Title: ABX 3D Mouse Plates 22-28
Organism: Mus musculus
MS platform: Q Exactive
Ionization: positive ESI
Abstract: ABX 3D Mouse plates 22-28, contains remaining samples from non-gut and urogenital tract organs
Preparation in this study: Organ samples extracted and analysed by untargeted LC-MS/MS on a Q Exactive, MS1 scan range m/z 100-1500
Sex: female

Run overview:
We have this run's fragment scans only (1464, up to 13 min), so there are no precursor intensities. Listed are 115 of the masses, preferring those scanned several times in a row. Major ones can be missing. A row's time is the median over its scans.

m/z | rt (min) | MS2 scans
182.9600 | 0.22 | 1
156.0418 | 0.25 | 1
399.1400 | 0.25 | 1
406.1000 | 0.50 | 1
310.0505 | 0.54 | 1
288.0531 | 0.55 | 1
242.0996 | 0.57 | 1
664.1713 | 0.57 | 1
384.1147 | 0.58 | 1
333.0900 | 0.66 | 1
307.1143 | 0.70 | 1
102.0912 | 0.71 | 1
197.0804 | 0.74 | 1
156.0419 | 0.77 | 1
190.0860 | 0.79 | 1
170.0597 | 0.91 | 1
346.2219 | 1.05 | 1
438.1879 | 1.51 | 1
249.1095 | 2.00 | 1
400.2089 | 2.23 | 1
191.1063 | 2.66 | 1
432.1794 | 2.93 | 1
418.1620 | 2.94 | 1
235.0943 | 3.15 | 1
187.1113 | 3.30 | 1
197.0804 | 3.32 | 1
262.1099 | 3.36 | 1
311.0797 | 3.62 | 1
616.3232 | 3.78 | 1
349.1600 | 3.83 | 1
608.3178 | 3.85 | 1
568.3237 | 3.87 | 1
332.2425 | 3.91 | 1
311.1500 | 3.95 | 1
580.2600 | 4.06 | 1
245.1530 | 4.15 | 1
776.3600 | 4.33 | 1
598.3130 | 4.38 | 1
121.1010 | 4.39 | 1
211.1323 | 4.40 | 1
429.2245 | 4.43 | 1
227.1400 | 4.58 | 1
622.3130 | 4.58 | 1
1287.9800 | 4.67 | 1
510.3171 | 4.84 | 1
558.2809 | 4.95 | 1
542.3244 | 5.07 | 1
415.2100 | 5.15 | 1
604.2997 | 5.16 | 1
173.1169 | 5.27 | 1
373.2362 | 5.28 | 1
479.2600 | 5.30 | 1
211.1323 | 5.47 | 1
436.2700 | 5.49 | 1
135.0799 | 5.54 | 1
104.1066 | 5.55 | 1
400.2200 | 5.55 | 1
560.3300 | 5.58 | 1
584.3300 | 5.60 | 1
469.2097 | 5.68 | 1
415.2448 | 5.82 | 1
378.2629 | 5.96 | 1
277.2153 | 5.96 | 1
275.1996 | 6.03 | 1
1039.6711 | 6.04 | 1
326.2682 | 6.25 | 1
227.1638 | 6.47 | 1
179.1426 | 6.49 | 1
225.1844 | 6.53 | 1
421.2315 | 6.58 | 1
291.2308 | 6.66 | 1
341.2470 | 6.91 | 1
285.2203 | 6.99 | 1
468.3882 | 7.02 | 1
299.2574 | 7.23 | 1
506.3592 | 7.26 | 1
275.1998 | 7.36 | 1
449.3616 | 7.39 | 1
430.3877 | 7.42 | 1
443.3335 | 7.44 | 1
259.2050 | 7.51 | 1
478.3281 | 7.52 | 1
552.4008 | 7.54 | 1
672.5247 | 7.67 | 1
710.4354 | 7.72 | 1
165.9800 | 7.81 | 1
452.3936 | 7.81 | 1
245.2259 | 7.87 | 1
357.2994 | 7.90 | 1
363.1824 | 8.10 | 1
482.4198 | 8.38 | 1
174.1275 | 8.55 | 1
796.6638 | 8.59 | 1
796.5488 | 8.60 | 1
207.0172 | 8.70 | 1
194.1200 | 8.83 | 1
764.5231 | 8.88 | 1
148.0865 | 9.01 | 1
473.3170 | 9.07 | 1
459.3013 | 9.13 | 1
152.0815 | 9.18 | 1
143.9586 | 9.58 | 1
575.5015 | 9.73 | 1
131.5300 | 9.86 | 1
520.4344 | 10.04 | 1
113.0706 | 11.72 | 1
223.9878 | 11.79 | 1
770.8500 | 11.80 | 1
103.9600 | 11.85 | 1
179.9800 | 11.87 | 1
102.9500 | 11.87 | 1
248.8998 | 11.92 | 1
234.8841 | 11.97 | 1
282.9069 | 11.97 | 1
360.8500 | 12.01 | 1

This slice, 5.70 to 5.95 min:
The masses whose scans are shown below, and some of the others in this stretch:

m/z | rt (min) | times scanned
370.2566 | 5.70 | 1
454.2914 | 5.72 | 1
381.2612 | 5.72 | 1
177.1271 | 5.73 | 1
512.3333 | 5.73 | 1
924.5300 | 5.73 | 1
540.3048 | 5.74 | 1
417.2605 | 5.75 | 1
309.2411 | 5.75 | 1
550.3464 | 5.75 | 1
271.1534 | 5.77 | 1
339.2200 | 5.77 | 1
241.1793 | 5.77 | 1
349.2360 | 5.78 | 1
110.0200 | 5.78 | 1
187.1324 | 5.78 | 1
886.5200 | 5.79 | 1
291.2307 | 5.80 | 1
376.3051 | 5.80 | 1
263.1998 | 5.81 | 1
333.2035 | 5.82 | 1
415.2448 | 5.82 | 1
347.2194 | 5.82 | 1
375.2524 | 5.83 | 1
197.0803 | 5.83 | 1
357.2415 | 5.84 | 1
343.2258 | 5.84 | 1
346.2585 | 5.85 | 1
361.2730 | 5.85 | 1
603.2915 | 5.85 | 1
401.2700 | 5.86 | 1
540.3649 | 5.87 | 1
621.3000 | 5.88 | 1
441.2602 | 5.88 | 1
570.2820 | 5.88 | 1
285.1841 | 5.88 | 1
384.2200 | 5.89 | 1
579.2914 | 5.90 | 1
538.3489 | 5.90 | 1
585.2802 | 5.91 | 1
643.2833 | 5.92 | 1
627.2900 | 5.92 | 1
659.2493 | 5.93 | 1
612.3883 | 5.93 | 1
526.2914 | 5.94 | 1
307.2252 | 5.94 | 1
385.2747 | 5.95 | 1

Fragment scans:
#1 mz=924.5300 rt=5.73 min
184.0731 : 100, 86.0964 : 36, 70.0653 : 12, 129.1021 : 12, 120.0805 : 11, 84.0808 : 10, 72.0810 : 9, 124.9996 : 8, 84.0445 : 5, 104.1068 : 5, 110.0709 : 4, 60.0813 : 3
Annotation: Fragments with one fitting formula: 129.1021 C6H13N2O+, 120.0805 C8H10N+, 86.0964 C5H12N+, 84.0808 C5H10N+, 72.0810 C4H10N+, 70.0653 C4H8N+.

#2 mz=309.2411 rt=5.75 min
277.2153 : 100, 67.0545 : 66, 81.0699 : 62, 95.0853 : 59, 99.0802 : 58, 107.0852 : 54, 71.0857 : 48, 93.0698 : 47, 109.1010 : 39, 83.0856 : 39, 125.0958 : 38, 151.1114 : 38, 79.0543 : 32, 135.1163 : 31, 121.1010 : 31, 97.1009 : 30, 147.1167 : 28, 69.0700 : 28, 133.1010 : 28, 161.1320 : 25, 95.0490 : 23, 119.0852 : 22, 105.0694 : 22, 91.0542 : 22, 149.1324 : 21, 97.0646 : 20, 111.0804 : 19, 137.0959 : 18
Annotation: Probably FA 18:3;O methyl ester, C19H32O3, as [M+H]+. Estimated probability 0.73.
Assigned peaks: 67.0545 C5H7+; 69.0700 C5H9+; 71.0857 C5H11+; 79.0543 C6H7+; 81.0699 C6H9+; 83.0856 C6H11+; 91.0542 C7H7+; 93.0698 C7H9+; 95.0490 C6H7O+; 95.0853 C7H11+; 97.0646 C6H9O+; 97.1009 C7H13+; 99.0802 C6H11O+; 105.0694 C8H9+; 107.0852 C8H11+; 109.1010 C8H13+; 111.0804 C7H11O+ (C12H22O2 lost); 119.0852 C9H11+ (C10H22O3 lost); 121.1010 C9H13+ (C10H20O3 lost); 125.0958 C8H13O+ (C11H20O2 lost); 133.1010 C10H13+ (C9H20O3 lost); 135.1163 C10H15+ (C9H18O3 lost); 137.0959 C9H13O+ (C10H20O2 lost); 147.1167 C11H15+ (C8H18O3 lost); 149.1324 C11H17+ (C8H16O3 lost); 151.1114 C10H15O+ (C9H18O2 lost); 161.1320 C12H17+ (C7H16O3 lost); 277.2153 C18H29O2+ (CH4O lost)

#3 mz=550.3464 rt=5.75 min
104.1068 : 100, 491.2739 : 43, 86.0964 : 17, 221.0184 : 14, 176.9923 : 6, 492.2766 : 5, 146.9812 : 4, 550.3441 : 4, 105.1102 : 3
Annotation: Neutral losses: C3H9N to 491.2739. Candidate ion formulas, none certain: C25H54NNaO8P+, score 0.69. The first would be C25H54NO8P as [M+Na]+. If C25H54NNaO8P+: fragment formulas: 491.2739 C22H45NaO8P+, 221.0184 C5H11NaO6P+, 176.9923 C3H7NaO5P+, 104.1068 C5H14NO+, 86.0964 C5H12N+.

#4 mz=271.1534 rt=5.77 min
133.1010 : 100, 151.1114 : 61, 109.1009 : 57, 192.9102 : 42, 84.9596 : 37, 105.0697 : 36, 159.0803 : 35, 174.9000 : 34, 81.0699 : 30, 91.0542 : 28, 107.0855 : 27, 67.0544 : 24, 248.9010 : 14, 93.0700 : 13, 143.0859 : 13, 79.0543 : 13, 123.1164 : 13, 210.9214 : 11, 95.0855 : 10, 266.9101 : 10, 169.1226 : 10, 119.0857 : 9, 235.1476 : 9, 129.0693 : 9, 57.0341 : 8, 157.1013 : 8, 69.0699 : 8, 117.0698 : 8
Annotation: The ion is C14H23O5+. Estimated probability 0.98.
Assigned peaks: 57.0341 C3H5O+; 67.0544 C5H7+; 69.0699 C5H9+; 79.0543 C6H7+ (C8H16O5 lost); 81.0699 C6H9+ (C8H14O5 lost); 91.0542 C7H7+ (C7H16O5 lost); 93.0700 C7H9+ (C7H14O5 lost); 95.0855 C7H11+ (C7H12O5 lost); 105.0697 C8H9+ (C6H14O5 lost); 107.0855 C8H11+ (C6H12O5 lost); 109.1009 C8H13+ (C6H10O5 lost); 117.0698 C9H9+; 119.0857 C9H11+ (C5H12O5 lost); 123.1164 C9H15+ (C5H8O5 lost); 129.0693 C10H9+; 133.1010 C10H13+ (C4H10O5 lost); 143.0859 C11H11+; 151.1114 C10H15O+ (C4H8O4 lost); 157.1013 C12H13+; 159.0803 C11H11O+; 169.1226 C10H17O2+ (C4H6O3 lost)

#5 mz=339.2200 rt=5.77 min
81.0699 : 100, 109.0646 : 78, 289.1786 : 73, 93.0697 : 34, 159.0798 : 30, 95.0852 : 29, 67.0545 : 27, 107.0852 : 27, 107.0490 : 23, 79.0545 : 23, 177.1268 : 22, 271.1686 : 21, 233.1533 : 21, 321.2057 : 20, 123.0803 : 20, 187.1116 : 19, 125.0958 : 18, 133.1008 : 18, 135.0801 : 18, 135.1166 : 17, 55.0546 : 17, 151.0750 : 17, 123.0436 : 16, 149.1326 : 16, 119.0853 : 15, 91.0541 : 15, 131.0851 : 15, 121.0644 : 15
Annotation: Fragments with one fitting formula: 149.1326 C11H17+, 135.1166 C10H15+, 135.0801 C9H11O+, 133.1008 C10H13+, 131.0851 C10H11+, 125.0958 C8H13O+, 123.0803 C8H11O+, 123.0436 C7H7O2+, 121.0644 C8H9O+, 119.0853 C9H11+, 109.0646 C7H9O+, 107.0852 C8H11+, 107.0490 C7H7O+, 95.0852 C7H11+, 93.0697 C7H9+, 91.0541 C7H7+, 81.0699 C6H9+, 79.0545 C6H7+, 67.0545 C5H7+, 55.0546 C4H7+.

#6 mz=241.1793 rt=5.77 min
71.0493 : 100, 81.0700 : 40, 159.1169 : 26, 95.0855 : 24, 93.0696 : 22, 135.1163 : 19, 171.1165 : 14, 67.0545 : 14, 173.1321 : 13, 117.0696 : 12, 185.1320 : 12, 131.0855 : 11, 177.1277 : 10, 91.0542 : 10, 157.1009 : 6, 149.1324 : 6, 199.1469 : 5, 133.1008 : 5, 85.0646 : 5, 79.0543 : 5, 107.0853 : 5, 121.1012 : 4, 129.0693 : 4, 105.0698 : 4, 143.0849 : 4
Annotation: C14H25O3+; most likely C14H24O3 as [M+H]+. No structure assigned. Estimated probability 0.84.
Assigned peaks: 67.0545 C5H7+ (C9H18O3 lost); 71.0493 C4H7O+ (C10H18O2 lost); 79.0543 C6H7+ (C8H18O3 lost); 81.0700 C6H9+ (C8H16O3 lost); 85.0646 C5H9O+ (C9H16O2 lost); 91.0542 C7H7+; 93.0696 C7H9+ (C7H16O3 lost); 95.0855 C7H11+ (C7H14O3 lost); 107.0853 C8H11+ (C6H14O3 lost); 117.0696 C9H9+; 131.0855 C10H11+; 135.1163 C10H15+ (C4H10O3 lost); 149.1324 C11H17+ (C3H8O3 lost); 157.1009 C12H13+; 159.1169 C12H15+; 171.1165 C13H15+; 173.1321 C13H17+; 177.1277 C12H17O+
Structure candidates for C14H24O3 [M+H]+, most likely first: methyl 12-methoxydodeca-9,11-dienoate, COC=CC=CCCCCCCCC(=O)OC: 0.21; not listed: 0.79

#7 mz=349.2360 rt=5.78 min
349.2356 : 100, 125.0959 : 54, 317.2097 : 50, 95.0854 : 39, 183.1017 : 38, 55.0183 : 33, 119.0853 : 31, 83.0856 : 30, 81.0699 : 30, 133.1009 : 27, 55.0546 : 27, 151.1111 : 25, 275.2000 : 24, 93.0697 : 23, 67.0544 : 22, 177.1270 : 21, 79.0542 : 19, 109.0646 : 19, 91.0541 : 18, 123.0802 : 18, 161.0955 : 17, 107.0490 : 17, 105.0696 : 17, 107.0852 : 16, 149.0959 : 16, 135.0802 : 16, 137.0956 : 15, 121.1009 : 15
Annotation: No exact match. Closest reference: FA 18:3;O2 ([M+H-H2O]+ 293.2111), shifted by +56.0262 (+C3H4O). 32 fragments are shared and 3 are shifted. That gives C21H33O4+. Treat the relationship as a lead only.
Assigned peaks: 55.0183 C3H3O+; 55.0546 C4H7+; 67.0544 C5H7+; 79.0542 C6H7+; 81.0699 C6H9+; 83.0856 C6H11+; 91.0541 C7H7+; 93.0697 C7H9+; 95.0854 C7H11+; 105.0696 C8H9+; 107.0490 C7H7O+; 107.0852 C8H11+; 109.0646 C7H9O+; 119.0853 C9H11+; 121.1009 C9H13+; 123.0802 C8H11O+; 125.0959 C8H13O+; 133.1009 C10H13+; 135.0802 C9H11O+; 137.0956 C9H13O+; 149.0959 C10H13O+; 151.1111 C10H15O+ (C11H18O3 lost); 161.0955 C11H13O+ (C10H20O3 lost); 177.1270 C12H17O+ (C9H16O3 lost); 275.2000 C18H27O2+ (C3H6O2 lost); 349.2356 C21H33O4+ (precursor)

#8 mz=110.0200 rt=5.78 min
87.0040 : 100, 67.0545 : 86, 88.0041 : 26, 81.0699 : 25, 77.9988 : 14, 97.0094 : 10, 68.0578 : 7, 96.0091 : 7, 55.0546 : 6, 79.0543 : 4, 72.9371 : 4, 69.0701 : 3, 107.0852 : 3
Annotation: Reads as inorganic or metal-containing ion. A better scan would help confirm this. Estimated probability 0.89.

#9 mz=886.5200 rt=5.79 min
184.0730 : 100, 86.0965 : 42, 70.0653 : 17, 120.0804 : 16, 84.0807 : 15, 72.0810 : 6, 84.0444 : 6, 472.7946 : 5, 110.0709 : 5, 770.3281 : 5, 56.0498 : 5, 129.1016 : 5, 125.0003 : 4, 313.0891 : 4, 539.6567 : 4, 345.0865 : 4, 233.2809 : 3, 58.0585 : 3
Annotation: Fragments with one fitting formula: 120.0804 C8H10N+, 110.0709 C5H8N3+, 86.0965 C5H12N+, 84.0807 C5H10N+, 84.0444 C4H6NO+, 72.0810 C4H10N+, 70.0653 C4H8N+.

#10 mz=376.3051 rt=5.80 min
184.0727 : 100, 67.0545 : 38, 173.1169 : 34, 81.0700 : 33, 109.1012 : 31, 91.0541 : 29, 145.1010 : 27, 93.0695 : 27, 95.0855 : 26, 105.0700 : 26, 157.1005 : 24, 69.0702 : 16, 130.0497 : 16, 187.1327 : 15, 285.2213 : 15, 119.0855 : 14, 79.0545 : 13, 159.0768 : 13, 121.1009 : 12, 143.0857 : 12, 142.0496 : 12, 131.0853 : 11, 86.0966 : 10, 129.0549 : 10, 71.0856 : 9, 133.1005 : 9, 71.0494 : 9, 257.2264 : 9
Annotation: Fragments with one fitting formula: 173.1169 C9H17O3+, 157.1005 C12H13+, 145.1010 C11H13+, 143.0857 C11H11+, 142.0496 C6H8NO3+, 133.1005 C10H13+, 131.0853 C10H11+, 130.0497 C5H8NO3+, 129.0549 C6H9O3+, 121.1009 C9H13+, 119.0855 C9H11+, 109.1012 C8H13+, 105.0700 C8H9+, 95.0855 C7H11+, 93.0695 C7H9+, 91.0541 C7H7+, 86.0966 C5H12N+, 81.0700 C6H9+, 79.0545 C6H7+, 71.0856 C5H11+, 71.0494 C4H7O+, 69.0702 C5H9+, 67.0545 C5H7+.

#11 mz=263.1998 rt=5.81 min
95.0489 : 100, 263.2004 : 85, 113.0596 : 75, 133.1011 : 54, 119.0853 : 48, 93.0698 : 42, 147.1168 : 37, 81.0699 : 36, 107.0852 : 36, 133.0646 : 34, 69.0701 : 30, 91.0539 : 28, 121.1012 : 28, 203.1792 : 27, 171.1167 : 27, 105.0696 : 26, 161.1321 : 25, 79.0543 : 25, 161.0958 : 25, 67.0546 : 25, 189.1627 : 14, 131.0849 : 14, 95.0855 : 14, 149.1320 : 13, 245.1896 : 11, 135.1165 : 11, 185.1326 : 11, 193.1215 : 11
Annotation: Tentatively the lipid FA 17:3;O (C17H28O3, [M+H-H2O]+). Estimated probability 0.66.
Assigned peaks: 67.0546 C5H7+ (C12H20O2 lost); 69.0701 C5H9+ (C12H18O2 lost); 79.0543 C6H7+ (C11H20O2 lost); 81.0699 C6H9+ (C11H18O2 lost); 91.0539 C7H7+ (C10H20O2 lost); 93.0698 C7H9+ (C10H18O2 lost); 95.0489 C6H7O+ (C11H20O lost); 95.0855 C7H11+ (C10H16O2 lost); 105.0696 C8H9+ (C9H18O2 lost); 107.0852 C8H11+ (C9H16O2 lost); 113.0596 C6H9O2+ (C11H18 lost); 119.0853 C9H11+ (C8H16O2 lost); 121.1012 C9H13+ (C8H14O2 lost); 131.0849 C10H11+ (C7H16O2 lost); 133.0646 C9H9O+ (C8H18O lost); 133.1011 C10H13+ (C7H14O2 lost); 135.1165 C10H15+ (C7H12O2 lost); 147.1168 C11H15+ (C6H12O2 lost); 149.1320 C11H17+ (C6H10O2 lost); 161.0958 C11H13O+ (C6H14O lost); 161.1321 C12H17+ (C5H10O2 lost); 185.1326 C14H17+; 189.1627 C14H21+ (C3H6O2 lost); 193.1215 C12H17O2+ (C5H10 lost); 203.1792 C15H23+ (C2H4O2 lost); 245.1896 C17H25O+ (H2O lost); 263.2004 C17H27O2+ (precursor)

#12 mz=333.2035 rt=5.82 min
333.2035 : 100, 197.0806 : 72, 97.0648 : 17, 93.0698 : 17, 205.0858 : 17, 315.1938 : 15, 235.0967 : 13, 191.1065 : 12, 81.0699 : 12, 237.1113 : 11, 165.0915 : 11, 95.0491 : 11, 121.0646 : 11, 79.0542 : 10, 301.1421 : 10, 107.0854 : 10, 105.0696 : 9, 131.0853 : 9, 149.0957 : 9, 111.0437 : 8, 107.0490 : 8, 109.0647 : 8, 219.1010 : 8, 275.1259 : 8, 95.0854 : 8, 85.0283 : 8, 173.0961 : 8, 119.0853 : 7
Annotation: Ion formula probably C18H30NaO4+. A better scan would help confirm this. Estimated probability 0.73.
Assigned peaks: 79.0542 C6H7+; 81.0699 C6H9+; 85.0283 C4H5O2+; 93.0698 C7H9+; 95.0491 C6H7O+; 95.0854 C7H11+; 97.0648 C6H9O+; 105.0696 C8H9+; 107.0490 C7H7O+; 107.0854 C8H11+; 109.0647 C7H9O+; 111.0437 C6H7O2+; 119.0853 C9H11+; 121.0646 C8H9O+; 131.0853 C10H11+; 149.0957 C10H13O+ (C8H17NaO3 lost); 165.0915 C10H13O2+ (C8H17NaO2 lost); 173.0961 C12H13O+; 191.1065 C12H15O2+; 197.0806 C10H13O4+ (C8H17Na lost); 275.1259 C14H20NaO4+ (C4H10 lost); 315.1938 C18H28NaO3+ (H2O lost); 333.2035 C18H30NaO4+ (precursor)

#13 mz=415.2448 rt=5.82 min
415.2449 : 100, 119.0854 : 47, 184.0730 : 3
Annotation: Ion formula probably C23H36NaO5+. This ion alone may not settle the call. Estimated probability 0.86.
Assigned peaks: 119.0854 C9H11+; 415.2449 C23H36NaO5+ (precursor)

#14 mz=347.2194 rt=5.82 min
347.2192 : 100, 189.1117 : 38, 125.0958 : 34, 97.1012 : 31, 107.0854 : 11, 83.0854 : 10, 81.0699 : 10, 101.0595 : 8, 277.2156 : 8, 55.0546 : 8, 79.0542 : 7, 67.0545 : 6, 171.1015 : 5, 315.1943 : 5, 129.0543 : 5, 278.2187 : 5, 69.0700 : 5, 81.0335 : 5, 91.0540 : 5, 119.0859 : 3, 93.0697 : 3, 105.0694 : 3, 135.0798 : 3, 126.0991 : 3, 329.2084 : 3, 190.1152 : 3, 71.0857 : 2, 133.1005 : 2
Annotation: Ion formula probably C21H31O4+. A better scan would help confirm this. Estimated probability 0.79.
Assigned peaks: 55.0546 C4H7+; 67.0545 C5H7+; 69.0700 C5H9+; 71.0857 C5H11+; 79.0542 C6H7+; 81.0335 C5H5O+; 81.0699 C6H9+; 83.0854 C6H11+; 91.0540 C7H7+; 93.0697 C7H9+; 97.1012 C7H13+; 101.0595 C5H9O2+; 105.0694 C8H9+; 107.0854 C8H11+; 119.0859 C9H11+; 125.0958 C8H13O+; 129.0543 C6H9O3+; 133.1005 C10H13+; 135.0798 C9H11O+; 171.1015 C9H15O3+ (C12H16O lost); 189.1117 C9H17O4+ (C12H14 lost); 277.2156 C18H29O2+ (C3H2O2 lost); 315.1943 C20H27O3+ (CH4O lost); 347.2192 C21H31O4+ (precursor)
Structure candidates for C21H32O5 [M+H-H2O]+, most likely first: CCCCCC(=O)C=CC1C(O)CC(=O)C1CC=CCCCC(=O)OC: 0.12; not listed: 0.88

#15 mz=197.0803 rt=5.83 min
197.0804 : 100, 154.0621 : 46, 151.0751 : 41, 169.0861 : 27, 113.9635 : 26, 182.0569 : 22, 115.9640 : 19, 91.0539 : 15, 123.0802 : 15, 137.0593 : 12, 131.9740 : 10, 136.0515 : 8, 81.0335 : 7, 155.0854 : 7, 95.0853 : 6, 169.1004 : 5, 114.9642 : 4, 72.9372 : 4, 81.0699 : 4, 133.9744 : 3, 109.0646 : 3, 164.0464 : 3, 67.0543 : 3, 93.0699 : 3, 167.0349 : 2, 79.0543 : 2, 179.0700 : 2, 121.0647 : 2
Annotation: The ion is C10H13O4+. Estimated probability 1.00.
Assigned peaks: 67.0543 C5H7+ (C5H6O4 lost); 79.0543 C6H7+ (C4H6O4 lost); 81.0335 C5H5O+ (C5H8O3 lost); 81.0699 C6H9+ (C4H4O4 lost); 91.0539 C7H7+ (C3H6O4 lost); 93.0699 C7H9+ (C3H4O4 lost); 95.0853 C7H11+ (C3H2O4 lost); 109.0646 C7H9O+ (C3H4O3 lost); 121.0647 C8H9O+ (C2H4O3 lost); 123.0802 C8H11O+ (C2H2O3 lost); 136.0515 C8H8O2+•; 137.0593 C8H9O2+ (C2H4O2 lost); 151.0751 C9H11O2+ (CH2O2 lost); 154.0621 C8H10O3+•; 169.0861 C9H13O3+ (CO lost); 179.0700 C10H11O3+ (H2O lost); 182.0569 C9H10O4+•; 197.0804 C10H13O4+ (precursor)

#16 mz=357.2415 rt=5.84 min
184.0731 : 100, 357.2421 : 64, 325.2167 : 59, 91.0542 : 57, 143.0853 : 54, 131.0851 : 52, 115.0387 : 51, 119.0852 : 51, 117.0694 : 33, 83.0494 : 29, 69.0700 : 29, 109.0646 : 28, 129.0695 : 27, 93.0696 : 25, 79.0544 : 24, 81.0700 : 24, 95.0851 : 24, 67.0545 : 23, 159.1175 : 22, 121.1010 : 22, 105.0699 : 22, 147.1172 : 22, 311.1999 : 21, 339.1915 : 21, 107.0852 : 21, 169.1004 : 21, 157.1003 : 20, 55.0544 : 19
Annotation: Neutral losses: CH4O to 325.2167, C2H6O to 311.1999. Fragments with one fitting formula: 169.1004 C13H13+, 157.1003 C12H13+, 147.1172 C11H15+, 143.0853 C11H11+, 131.0851 C10H11+, 129.0695 C10H9+, 121.1010 C9H13+, 119.0852 C9H11+, 117.0694 C9H9+, 115.0387 C5H7O3+, 109.0646 C7H9O+, 107.0852 C8H11+, 105.0699 C8H9+, 95.0851 C7H11+, 93.0696 C7H9+, 91.0542 C7H7+, 83.0494 C5H7O+, 81.0700 C6H9+, 79.0544 C6H7+, 69.0700 C5H9+, 67.0545 C5H7+, 55.0544 C4H7+.

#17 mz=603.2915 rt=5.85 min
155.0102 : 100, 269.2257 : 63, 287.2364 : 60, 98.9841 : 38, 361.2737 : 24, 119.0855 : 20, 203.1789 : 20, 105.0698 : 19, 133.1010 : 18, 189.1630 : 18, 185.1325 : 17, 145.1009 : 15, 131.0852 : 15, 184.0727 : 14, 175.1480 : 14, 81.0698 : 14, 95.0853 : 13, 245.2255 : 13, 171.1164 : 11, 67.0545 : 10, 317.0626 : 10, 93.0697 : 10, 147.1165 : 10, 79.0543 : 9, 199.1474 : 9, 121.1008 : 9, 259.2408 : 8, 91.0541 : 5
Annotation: Ion formula probably C29H48O11P+. Estimated probability 0.69.
Assigned peaks: 67.0545 C5H7+; 79.0543 C6H7+; 81.0698 C6H9+; 91.0541 C7H7+; 93.0697 C7H9+; 95.0853 C7H11+; 98.9841 H4O4P+; 105.0698 C8H9+; 119.0855 C9H11+; 121.1008 C9H13+; 131.0852 C10H11+; 133.1010 C10H13+; 145.1009 C11H13+; 147.1165 C11H15+; 155.0102 C3H8O5P+; 171.1164 C13H15+; 175.1480 C13H19+; 185.1325 C14H17+; 189.1630 C14H21+; 199.1474 C15H19+; 203.1789 C15H23+; 245.2255 C18H29+; 259.2408 C19H31+; 269.2257 C20H29+; 287.2364 C20H31O+; 317.0626 C9H18O10P+; 361.2737 C23H37O3+

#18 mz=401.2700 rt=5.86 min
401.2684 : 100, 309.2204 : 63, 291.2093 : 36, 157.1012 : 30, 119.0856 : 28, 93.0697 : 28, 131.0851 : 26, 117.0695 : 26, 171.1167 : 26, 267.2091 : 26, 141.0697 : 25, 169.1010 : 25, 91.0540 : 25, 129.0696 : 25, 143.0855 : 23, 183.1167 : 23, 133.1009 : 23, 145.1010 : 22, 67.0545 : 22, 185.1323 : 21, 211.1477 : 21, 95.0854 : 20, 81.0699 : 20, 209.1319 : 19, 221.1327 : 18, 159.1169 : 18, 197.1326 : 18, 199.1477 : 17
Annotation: Tentatively the lipid MG 22:6;O (C25H38O5, [M+H-H2O]+). Estimated probability 0.63.
Assigned peaks: 67.0545 C5H7+; 81.0699 C6H9+; 91.0540 C7H7+; 93.0697 C7H9+; 95.0854 C7H11+; 117.0695 C9H9+; 119.0856 C9H11+; 129.0696 C10H9+; 131.0851 C10H11+; 133.1009 C10H13+; 141.0697 C11H9+; 143.0855 C11H11+; 145.1010 C11H13+; 157.1012 C12H13+; 159.1169 C12H15+; 169.1010 C13H13+; 171.1167 C13H15+; 183.1167 C14H15+; 185.1323 C14H17+; 197.1326 C15H17+; 199.1477 C15H19+; 209.1319 C16H17+ (C9H20O4 lost); 211.1477 C16H19+ (C9H18O4 lost); 291.2093 C22H27+; 309.2204 C22H29O+ (C3H8O3 lost); 401.2684 C25H37O4+ (precursor)

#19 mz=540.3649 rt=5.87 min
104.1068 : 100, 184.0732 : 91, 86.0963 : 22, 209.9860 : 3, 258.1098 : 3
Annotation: Tentatively the lipid LPC 18:0;O (C26H54NO8P, [M+H]+). Estimated probability 0.83.
Assigned peaks: 86.0963 C5H12N+; 104.1068 C5H14NO+; 184.0732 C5H15NO4P+

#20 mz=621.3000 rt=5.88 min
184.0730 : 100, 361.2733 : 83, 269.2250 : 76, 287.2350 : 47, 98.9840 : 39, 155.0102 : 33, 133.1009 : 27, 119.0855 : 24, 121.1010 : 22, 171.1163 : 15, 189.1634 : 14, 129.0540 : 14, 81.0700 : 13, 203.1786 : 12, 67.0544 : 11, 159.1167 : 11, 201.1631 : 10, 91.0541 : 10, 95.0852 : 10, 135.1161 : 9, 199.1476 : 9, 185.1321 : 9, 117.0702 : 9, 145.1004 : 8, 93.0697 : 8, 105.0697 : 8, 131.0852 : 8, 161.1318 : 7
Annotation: Fragments with one fitting formula: 171.1163 C13H15+, 161.1318 C12H17+, 159.1167 C12H15+, 145.1004 C11H13+, 135.1161 C10H15+, 133.1009 C10H13+, 131.0852 C10H11+, 121.1010 C9H13+, 119.0855 C9H11+, 117.0702 C9H9+, 105.0697 C8H9+, 95.0852 C7H11+, 93.0697 C7H9+, 91.0541 C7H7+, 81.0700 C6H9+, 67.0544 C5H7+. Candidate ion formulas, none certain: C34H46NaO9+, score 0.13.

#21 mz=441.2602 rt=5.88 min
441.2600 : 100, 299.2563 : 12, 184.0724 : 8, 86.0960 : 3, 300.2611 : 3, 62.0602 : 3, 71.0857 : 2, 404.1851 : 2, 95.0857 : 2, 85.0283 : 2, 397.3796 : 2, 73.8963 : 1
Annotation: Fragments with one fitting formula: 95.0857 C7H11+, 86.0960 C5H12N+, 85.0283 C4H5O2+, 71.0857 C5H11+, 62.0602 C2H8NO+.

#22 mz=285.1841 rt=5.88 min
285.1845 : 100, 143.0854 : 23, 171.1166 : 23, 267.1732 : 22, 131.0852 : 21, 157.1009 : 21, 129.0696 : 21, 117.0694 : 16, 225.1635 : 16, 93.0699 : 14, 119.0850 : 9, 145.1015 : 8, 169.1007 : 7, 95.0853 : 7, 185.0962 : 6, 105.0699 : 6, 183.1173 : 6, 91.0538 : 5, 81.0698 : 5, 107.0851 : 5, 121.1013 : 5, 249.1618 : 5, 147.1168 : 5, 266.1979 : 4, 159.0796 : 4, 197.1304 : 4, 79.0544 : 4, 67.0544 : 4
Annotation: The ion is C19H25O2+. Estimated probability 1.00.
Assigned peaks: 67.0544 C5H7+; 79.0544 C6H7+; 81.0698 C6H9+; 91.0538 C7H7+ (C12H18O2 lost); 93.0699 C7H9+ (C12H16O2 lost); 95.0853 C7H11+ (C12H14O2 lost); 105.0699 C8H9+ (C11H16O2 lost); 107.0851 C8H11+ (C11H14O2 lost); 117.0694 C9H9+ (C10H16O2 lost); 119.0850 C9H11+ (C10H14O2 lost); 121.1013 C9H13+ (C10H12O2 lost); 129.0696 C10H9+ (C9H16O2 lost); 131.0852 C10H11+ (C9H14O2 lost); 143.0854 C11H11+ (C8H14O2 lost); 145.1015 C11H13+ (C8H12O2 lost); 147.1168 C11H15+ (C8H10O2 lost); 157.1009 C12H13+ (C7H12O2 lost); 159.0796 C11H11O+ (C8H14O lost); 169.1007 C13H13+ (C6H12O2 lost); 171.1166 C13H15+ (C6H10O2 lost); 183.1173 C14H15+ (C5H10O2 lost); 185.0962 C13H13O+ (C6H12O lost); 225.1635 C17H21+ (C2H4O2 lost); 267.1732 C19H23O+ (H2O lost); 285.1845 C19H25O2+ (precursor)

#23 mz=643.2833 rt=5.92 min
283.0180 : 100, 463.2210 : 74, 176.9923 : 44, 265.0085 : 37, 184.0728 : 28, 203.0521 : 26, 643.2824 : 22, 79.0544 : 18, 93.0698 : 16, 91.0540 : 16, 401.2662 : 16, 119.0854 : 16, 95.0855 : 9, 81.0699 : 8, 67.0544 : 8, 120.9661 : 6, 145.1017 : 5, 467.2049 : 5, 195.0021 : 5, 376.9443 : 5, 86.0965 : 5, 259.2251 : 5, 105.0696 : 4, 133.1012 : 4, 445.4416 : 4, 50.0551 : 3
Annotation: Probably LPI 20:4, C29H49O12P, as [M+Na]+. Estimated probability 0.89.
Assigned peaks: 67.0544 C5H7+; 79.0544 C6H7+; 81.0699 C6H9+; 91.0540 C7H7+; 93.0698 C7H9+; 95.0855 C7H11+; 105.0696 C8H9+; 119.0854 C9H11+; 133.1012 C10H13+; 145.1017 C11H13+; 176.9923 C3H7NaO5P+; 195.0021 C3H9NaO6P+; 203.0521 C6H12NaO6+; 265.0085 C6H11NaO8P+; 283.0180 C6H13NaO9P+; 463.2210 C23H37NaO6P+ (C6H12O6 lost); 643.2824 C29H49NaO12P+ (precursor)

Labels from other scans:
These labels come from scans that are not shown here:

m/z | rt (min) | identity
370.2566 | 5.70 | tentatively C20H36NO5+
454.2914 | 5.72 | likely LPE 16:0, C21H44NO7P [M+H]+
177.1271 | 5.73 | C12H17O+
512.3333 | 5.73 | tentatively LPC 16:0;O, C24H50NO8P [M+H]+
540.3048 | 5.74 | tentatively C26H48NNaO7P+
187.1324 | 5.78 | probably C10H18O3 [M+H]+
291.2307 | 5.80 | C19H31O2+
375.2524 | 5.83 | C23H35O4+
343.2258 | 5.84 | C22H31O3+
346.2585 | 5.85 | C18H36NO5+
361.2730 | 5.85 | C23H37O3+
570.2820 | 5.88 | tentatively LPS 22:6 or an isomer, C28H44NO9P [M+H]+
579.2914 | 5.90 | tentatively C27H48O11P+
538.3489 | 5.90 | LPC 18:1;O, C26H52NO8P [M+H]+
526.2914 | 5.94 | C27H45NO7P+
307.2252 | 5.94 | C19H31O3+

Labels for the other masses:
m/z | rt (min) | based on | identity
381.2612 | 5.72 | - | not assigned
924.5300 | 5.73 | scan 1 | not assigned
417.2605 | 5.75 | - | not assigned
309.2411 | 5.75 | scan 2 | likely FA 18:3;O methyl ester, C19H32O3 [M+H]+
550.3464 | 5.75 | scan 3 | not assigned
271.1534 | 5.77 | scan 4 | C14H23O5+
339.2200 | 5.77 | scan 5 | not assigned
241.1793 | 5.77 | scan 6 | probably C14H24O3 [M+H]+
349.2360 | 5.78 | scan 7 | C21H33O4+
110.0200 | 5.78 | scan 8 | probably an inorganic or metal-containing ion
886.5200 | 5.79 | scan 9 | not assigned
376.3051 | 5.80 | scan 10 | not assigned
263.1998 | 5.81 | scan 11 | tentatively FA 17:3;O, C17H28O3 [M+H-H2O]+
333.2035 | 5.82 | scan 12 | tentatively C18H30NaO4+
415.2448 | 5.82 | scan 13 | tentatively C23H36NaO5+
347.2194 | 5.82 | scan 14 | tentatively C21H31O4+
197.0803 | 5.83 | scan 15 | C10H13O4+
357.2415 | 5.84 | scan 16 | not assigned
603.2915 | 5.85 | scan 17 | tentatively C29H48O11P+
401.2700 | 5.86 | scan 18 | tentatively MG 22:6;O, C25H38O5 [M+H-H2O]+
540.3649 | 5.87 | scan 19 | tentatively LPC 18:0;O, C26H54NO8P [M+H]+
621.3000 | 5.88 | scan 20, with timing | probably [M+H]+ of the molecule that gives 643.2833 (likely LPI 20:4)
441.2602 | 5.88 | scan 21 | not assigned
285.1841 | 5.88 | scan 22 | C19H25O2+
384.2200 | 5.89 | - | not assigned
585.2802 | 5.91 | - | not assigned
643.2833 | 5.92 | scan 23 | likely LPI 20:4, C29H49O12P [M+Na]+
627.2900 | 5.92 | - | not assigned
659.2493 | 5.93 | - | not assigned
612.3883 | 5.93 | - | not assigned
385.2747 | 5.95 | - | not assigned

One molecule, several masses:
- At 5.92 min, 2 masses probably come from one molecule, likely LPI 20:4 (C29H49O12P): 643.2833 [M+Na]+ and 621.3000 [M+H]+.